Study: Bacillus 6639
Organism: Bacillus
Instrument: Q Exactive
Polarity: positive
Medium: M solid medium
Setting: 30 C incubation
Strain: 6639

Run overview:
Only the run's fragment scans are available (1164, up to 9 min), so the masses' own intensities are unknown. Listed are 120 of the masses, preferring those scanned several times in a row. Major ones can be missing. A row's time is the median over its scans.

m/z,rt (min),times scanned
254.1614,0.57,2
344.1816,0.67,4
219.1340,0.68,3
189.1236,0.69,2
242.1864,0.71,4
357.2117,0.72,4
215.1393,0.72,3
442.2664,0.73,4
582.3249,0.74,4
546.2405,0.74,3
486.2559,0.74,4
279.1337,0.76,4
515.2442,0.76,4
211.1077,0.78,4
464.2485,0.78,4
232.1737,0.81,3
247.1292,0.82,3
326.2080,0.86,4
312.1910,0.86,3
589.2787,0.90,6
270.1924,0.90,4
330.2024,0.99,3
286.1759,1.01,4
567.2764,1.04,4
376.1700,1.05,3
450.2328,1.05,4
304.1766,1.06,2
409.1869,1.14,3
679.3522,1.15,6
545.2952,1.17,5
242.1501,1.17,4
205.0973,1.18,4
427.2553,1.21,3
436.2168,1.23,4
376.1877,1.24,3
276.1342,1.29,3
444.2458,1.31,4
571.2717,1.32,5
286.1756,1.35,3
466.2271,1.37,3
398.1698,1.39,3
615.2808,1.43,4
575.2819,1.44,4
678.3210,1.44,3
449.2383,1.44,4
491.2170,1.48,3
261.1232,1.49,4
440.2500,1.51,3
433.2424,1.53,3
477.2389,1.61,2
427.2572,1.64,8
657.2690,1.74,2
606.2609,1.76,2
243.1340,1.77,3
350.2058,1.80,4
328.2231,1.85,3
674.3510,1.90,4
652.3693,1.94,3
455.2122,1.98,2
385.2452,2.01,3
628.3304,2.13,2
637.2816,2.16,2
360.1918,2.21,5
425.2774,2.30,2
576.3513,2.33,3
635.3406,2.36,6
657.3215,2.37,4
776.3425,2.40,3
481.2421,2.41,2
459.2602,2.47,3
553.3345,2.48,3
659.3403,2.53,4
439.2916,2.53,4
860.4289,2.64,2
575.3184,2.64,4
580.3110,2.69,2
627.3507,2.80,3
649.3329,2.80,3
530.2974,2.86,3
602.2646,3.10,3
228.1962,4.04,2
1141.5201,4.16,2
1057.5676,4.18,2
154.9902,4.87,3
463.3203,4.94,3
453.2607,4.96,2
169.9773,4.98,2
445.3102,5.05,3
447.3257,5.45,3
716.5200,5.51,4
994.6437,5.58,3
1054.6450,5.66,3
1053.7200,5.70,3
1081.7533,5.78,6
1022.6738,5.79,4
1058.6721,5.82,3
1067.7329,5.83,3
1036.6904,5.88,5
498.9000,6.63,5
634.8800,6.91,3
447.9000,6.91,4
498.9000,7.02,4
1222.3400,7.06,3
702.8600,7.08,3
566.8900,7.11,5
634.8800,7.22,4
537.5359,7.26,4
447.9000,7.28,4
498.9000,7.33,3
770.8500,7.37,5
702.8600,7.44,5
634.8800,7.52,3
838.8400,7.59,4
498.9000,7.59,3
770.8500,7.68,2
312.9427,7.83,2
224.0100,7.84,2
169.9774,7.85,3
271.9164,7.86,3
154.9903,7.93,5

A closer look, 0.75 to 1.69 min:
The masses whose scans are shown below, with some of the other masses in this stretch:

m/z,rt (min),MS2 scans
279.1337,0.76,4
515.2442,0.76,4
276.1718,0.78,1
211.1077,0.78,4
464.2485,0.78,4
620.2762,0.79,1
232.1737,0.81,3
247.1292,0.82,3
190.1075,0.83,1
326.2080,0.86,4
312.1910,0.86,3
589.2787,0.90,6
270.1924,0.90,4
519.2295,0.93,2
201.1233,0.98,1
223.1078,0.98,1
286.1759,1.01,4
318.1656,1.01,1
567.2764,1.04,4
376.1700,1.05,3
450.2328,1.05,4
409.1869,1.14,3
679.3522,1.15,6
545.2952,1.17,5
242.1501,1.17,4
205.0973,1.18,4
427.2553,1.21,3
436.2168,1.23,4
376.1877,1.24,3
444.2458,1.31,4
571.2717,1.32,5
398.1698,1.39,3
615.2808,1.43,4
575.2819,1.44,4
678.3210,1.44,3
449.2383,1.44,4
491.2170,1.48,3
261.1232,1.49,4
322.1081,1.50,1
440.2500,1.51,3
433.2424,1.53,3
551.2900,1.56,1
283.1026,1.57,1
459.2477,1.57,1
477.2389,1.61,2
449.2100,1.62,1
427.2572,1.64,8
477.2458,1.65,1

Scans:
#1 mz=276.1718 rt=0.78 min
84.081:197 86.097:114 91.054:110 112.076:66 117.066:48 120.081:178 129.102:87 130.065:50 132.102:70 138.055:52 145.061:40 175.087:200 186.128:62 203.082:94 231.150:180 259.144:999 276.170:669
Composition C15H22N3O2+; not identified further. Estimated probability 1.00. Class: Carboxylic acids and derivatives.
Annotated peaks:
84.081 C5H10N+
86.097 C5H12N+
91.054 C7H7+
112.076 C6H10NO+
117.066 C4H9N2O2+
120.081 C8H10N+
129.102 C6H13N2O+
130.065 C9H8N+
132.102 C6H14NO2+
138.055 C7H8NO2+
175.087 C10H11N2O+
186.128 C13H16N+
203.082 C11H11N2O2+
231.150 C14H19N2O+
259.144 C15H19N2O2+
276.170 precursor
Candidates for C15H21N3O2 [M+H]+, with the chance of each:
3-(4-aminobutyl)-6-benzylpiperazine-2,5-dione, NCCCCC1NC(=O)C(Cc2ccccc2)NC1=O (41%)
none of these (59%)

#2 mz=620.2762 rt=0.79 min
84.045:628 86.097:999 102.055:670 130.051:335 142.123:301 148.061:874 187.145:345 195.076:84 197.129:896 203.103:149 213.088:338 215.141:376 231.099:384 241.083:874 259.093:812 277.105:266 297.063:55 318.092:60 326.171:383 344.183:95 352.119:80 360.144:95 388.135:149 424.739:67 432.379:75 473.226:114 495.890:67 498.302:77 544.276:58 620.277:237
Likely formula C25H41N5O13 ([M+H]+, ion C25H42N5O13+). Estimated probability 0.98. Class: Polypeptides.
Annotated peaks:
84.045 C4H6NO+
86.097 C5H12N+
102.055 C4H8NO2+
130.051 C5H8NO3+
142.123 C8H16NO+
148.061 C5H10NO4+
187.145 C9H19N2O2+
195.076 C9H11N2O3+
197.129 C10H17N2O2+
203.103 C8H15N2O4+
213.088 C9H13N2O4+
241.083 C10H13N2O5+
259.093 C10H15N2O6+
277.105 C13H15N3O4+•
297.063 C14H9N4O4+
326.171 C15H24N3O5+
352.119 C8H22N3O12+
388.135 C15H22N3O9+
620.277 precursor
Candidates for C25H41N5O13 [M+H]+, with the chance of each:
CC(C)CC(N)C(=O)NC(C(=O)NC(CCC(=O)O)C(=O)NC(CCC(=O)O)C(=O)NC(CCC(=O)O)C(=O)O)C(C)O (in silico) (9%)
CCC(C)C(N)C(=O)NC(C(=O)NC(CCC(=O)O)C(=O)NC(CCC(=O)O)C(=O)NC(CCC(=O)O)C(=O)O)C(C)O (in silico) (4%)
none of these (87%)

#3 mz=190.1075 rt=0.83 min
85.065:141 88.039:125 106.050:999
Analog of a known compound (CCCC(=O)NC(CO)C(=O)O); mass difference +14.0157, +CH2. (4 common, 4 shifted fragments) So [M+H]+ of C8H15NO4. Likely change: one more CH2 (methylated form or homolog). The formula is firmer than the structure.
Annotated peaks:
85.065 C5H9O+
88.039 C3H6NO2+
106.050 C3H8NO3+

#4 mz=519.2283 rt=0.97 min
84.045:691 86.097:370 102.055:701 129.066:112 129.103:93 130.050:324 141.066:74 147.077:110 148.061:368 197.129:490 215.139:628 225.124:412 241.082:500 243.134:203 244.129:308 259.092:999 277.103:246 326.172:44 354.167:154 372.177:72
Likely formula C21H34N4O11 ([M+H]+, ion C21H35N4O11+). Estimated probability 0.98. Class: Polypeptides.
Annotated peaks:
84.045 C4H6NO+
86.097 C5H12N+
102.055 C4H8NO2+
129.066 C5H9N2O2+
129.103 C6H13N2O+
130.050 C5H8NO3+
141.066 C6H9N2O2+
147.077 C5H11N2O3+
148.061 C5H10NO4+
197.129 C10H17N2O2+
215.139 C10H19N2O3+
225.124 C11H17N2O3+
241.082 C10H13N2O5+
243.134 C11H19N2O4+
244.129 C10H18N3O4+
259.092 C10H15N2O6+
277.103 C10H17N2O7+
326.172 C15H24N3O5+
372.177 C16H26N3O7+
Candidates for C21H34N4O11 [M+H]+, with the chance of each:
CC(C)CC(NC(=O)C(N)CCC(=O)O)C(=O)NC(CCC(=O)O)C(=O)NC(CCC(=O)O)C(=O)O (in silico) (15%)
none of these (85%)

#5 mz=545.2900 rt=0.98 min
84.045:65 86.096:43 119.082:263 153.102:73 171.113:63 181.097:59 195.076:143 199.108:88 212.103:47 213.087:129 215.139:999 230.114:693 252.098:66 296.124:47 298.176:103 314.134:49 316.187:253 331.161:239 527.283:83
Likely formula C23H40N6O9 ([M+H]+, ion C23H41N6O9+). Estimated probability 0.94.
Annotated peaks:
84.045 C4H6NO+
86.096 C5H12N+
119.082 C4H11N2O2+
153.102 C8H13N2O+
171.113 C8H15N2O2+
181.097 C9H13N2O2+
195.076 C9H11N2O3+
199.108 C9H15N2O3+
212.103 C9H14N3O3+
213.087 C9H13N2O4+
215.139 C10H19N2O3+
230.114 C9H16N3O4+
252.098 C11H14N3O4+
296.124 C13H18N3O5+
298.176 C14H24N3O4+
314.134 C13H20N3O6+
316.187 C14H26N3O5+
331.161 C13H23N4O6+
527.283 C23H39N6O8+

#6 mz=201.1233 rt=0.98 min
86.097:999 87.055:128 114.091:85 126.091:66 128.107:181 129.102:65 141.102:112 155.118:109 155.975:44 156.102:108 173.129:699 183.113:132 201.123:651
Composition C9H17N2O3+; not identified further. Estimated probability 1.00. Class: Carboxylic acids and derivatives.
Annotated peaks:
86.097 C5H12N+
87.055 C3H7N2O+
114.091 C6H12NO+
126.091 C7H12NO+
128.107 C7H14NO+
129.102 C6H13N2O+
141.102 C7H13N2O+
155.118 C8H15N2O+
156.102 C8H14NO2+
173.129 C8H17N2O2+
183.113 C9H15N2O2+
201.123 precursor

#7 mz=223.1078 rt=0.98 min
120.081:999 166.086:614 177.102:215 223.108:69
Putatively Glycyl-L-phenylalanine (C11H14N2O3, [M+H]+): NCC(=O)NC(Cc1ccccc1)C(=O)O. Belongs to Organic acids and derivatives > Carboxylic acids and derivatives.
Annotated peaks:
120.081 C8H10N+ phenylalanine immonium
166.086 C9H12NO2+ from *NC(Cc1ccccc1)C(=O)O
177.102 C10H13N2O+
223.108 precursor

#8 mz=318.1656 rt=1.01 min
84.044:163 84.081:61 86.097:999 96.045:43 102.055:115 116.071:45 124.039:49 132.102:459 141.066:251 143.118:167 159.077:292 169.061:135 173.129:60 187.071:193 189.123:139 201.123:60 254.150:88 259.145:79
Likely formula C13H23N3O6 ([M+H]+, ion C13H24N3O6+). Estimated probability 0.99. Class: Carboxylic acids and derivatives.
Annotated peaks:
84.044 C4H6NO+
84.081 C5H10N+
86.097 C5H12N+
96.045 C5H6NO+
102.055 C4H8NO2+
116.071 C5H10NO2+
124.039 C6H6NO2+
132.102 C6H14NO2+
141.066 C6H9N2O2+
143.118 C7H15N2O+
159.077 C6H11N2O3+
169.061 C7H9N2O3+
173.129 C8H17N2O2+
187.071 C7H11N2O4+
189.123 C8H17N2O3+
201.123 C9H17N2O3+
254.150 C12H20N3O3+
Candidates for C13H23N3O6 [M+H]+, with the chance of each:
Glu-Gly-Leu, CC(C)CC(NC(=O)CNC(=O)C(N)CCC(=O)O)C(=O)O (16%)
Glu-Gly-Ile, CCC(C)C(NC(=O)CNC(=O)C(N)CCC(=O)O)C(=O)O (8%)
none of these (76%)

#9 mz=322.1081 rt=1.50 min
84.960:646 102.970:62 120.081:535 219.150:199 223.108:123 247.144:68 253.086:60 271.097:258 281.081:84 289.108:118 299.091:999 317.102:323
Reads as calcium adduct ion (CaC13H20N3O4+). Estimated probability 0.53.

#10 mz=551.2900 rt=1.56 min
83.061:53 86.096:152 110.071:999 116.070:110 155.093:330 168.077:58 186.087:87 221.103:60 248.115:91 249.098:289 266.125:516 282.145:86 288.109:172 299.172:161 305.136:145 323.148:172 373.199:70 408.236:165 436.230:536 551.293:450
Small ions: 155.093 C6H11N4O+, 116.070 C5H10NO2+, 110.071 C5H8N3+, 86.096 C5H12N+, 83.061 C4H7N2+.

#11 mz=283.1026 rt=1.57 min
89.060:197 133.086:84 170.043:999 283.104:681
Small ions: 133.086 C6H13O3+, 89.060 C4H9O2+.

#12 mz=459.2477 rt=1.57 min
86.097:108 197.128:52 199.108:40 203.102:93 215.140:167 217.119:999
Formula candidates: C25H35N2O6+, score 0.10. Small ions: 86.097 C5H12N+.

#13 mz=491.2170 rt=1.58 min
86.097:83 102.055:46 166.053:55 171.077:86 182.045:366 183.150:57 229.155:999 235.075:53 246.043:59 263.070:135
Composition C20H35N4O8S+; not identified further. Estimated probability 0.97. Class: Polypeptides.
Annotated peaks:
86.097 C5H12N+
102.055 C4H8NO2+
166.053 C5H12NO3S+
171.077 C7H11N2O3+
182.045 C8H8NO4+
183.150 C10H19N2O+
229.155 C11H21N2O3+
246.043 C9H12NO5S+

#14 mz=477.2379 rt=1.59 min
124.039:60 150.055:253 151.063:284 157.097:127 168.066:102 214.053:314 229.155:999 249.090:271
Composition C20H37N4O7S+; not identified further. Estimated probability 0.95. Class: Polypeptides.
Annotated peaks:
124.039 C6H6NO2+
150.055 C8H8NO2+
151.063 C8H9NO2+•
157.097 C7H13N2O2+
168.066 C8H10NO3+
214.053 C9H12NO3S+
229.155 C11H21N2O3+

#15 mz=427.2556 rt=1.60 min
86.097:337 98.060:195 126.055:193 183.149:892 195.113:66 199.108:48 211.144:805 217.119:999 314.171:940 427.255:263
Likely formula C20H34N4O6 ([M+H]+, ion C20H35N4O6+). Estimated probability 1.00. Class: Polypeptides.
Annotated peaks:
86.097 C5H12N+
98.060 C5H8NO+
126.055 C6H8NO2+
183.149 C10H19N2O+
195.113 C10H15N2O2+
199.108 C9H15N2O3+
211.144 C11H19N2O2+
217.119 C9H17N2O4+
314.171 C14H24N3O5+
427.255 precursor
Candidates for C20H34N4O6 [M+H]+, with the chance of each:
CC(C)CC(N)C(=O)N1CCCC1C(=O)N1CCCC1C(=O)NC(C(=O)O)C(C)O (in silico) (12%)
CCC(C)C(N)C(=O)N1CCCC1C(=O)N1CCCC1C(=O)NC(C(=O)O)C(C)O (in silico) (8%)
none of these (80%)

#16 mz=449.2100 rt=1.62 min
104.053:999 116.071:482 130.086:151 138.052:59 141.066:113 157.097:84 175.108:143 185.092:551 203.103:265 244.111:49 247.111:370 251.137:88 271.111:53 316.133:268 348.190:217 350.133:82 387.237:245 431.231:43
Formula candidates: C23H33N2O5S+, score 0.12. Small ions: 157.097 C7H13N2O2+, 141.066 C6H9N2O2+, 130.086 C6H12NO2+, 116.071 C5H10NO2+.

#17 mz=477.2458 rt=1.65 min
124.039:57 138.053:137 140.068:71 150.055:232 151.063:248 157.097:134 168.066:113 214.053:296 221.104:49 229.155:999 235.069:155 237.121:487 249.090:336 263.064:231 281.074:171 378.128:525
Formula candidates: C22H41N2O5S2+, score 0.14. Small ions: 168.066 C8H10NO3+, 157.097 C7H13N2O2+, 124.039 C6H6NO2+.

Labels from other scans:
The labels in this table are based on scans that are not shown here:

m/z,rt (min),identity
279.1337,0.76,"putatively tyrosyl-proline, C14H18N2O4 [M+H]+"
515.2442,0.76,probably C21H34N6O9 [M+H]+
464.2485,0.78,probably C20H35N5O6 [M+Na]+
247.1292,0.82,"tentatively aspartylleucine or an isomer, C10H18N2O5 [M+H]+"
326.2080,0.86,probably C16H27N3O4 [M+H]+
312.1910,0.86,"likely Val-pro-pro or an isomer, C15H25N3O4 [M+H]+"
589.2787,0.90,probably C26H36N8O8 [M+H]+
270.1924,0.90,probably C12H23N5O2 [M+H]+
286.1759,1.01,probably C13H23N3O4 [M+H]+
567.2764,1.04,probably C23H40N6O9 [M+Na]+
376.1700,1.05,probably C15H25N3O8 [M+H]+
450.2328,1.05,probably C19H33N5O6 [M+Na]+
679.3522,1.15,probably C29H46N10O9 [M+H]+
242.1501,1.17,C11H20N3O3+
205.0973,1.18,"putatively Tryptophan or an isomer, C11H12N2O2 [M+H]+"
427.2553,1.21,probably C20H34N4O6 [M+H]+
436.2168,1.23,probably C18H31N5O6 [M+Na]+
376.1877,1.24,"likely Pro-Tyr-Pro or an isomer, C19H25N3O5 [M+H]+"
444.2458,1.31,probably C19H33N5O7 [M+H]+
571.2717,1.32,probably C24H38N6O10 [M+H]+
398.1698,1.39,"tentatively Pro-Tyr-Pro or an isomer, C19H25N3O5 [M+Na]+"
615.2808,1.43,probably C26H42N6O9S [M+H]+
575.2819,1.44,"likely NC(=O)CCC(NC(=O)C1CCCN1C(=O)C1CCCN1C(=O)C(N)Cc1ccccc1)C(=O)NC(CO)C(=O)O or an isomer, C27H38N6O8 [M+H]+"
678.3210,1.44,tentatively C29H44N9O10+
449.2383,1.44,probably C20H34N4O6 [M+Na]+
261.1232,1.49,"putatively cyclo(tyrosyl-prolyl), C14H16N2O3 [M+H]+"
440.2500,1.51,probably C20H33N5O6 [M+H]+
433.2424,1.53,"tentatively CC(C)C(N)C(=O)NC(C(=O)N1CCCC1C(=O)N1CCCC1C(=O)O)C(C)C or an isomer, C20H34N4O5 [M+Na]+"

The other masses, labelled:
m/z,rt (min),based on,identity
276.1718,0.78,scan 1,C15H22N3O2+
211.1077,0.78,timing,probably [M+H-2H2O]+ of the molecule that gives 247.1292 (tentatively aspartylleucine or an isomer)
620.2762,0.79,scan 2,probably C25H41N5O13 [M+H]+
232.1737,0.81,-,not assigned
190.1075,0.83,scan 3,probably C8H15NO4 [M+H]+
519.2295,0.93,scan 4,probably C21H34N4O11 [M+H]+
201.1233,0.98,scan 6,C9H17N2O3+
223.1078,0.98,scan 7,"putatively Glycyl-L-phenylalanine, C11H14N2O3 [M+H]+"
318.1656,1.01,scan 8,probably C13H23N3O6 [M+H]+
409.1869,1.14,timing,probably [2M+H]+ of the molecule that gives 205.0973 (putatively Tryptophan or an isomer)
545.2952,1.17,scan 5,probably C23H40N6O9 [M+H]+
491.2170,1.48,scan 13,C20H35N4O8S+
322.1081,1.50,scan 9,probably a calcium adduct ion
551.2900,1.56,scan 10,not assigned
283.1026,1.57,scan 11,not assigned
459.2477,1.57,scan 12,not assigned
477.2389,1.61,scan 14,C20H37N4O7S+
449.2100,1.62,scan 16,not assigned
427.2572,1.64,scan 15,probably C20H34N4O6 [M+H]+
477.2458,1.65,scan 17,not assigned

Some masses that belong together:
- At 0.82 min, 2 masses probably come from one molecule, tentatively aspartylleucine or an isomer (C10H18N2O5): 247.1292 [M+H]+ and 211.1077 [M+H-2H2O]+.
- At 1.18 min, 2 masses probably come from one molecule, putatively Tryptophan or an isomer (C11H12N2O2): 205.0973 [M+H]+ and 409.1869 [2M+H]+.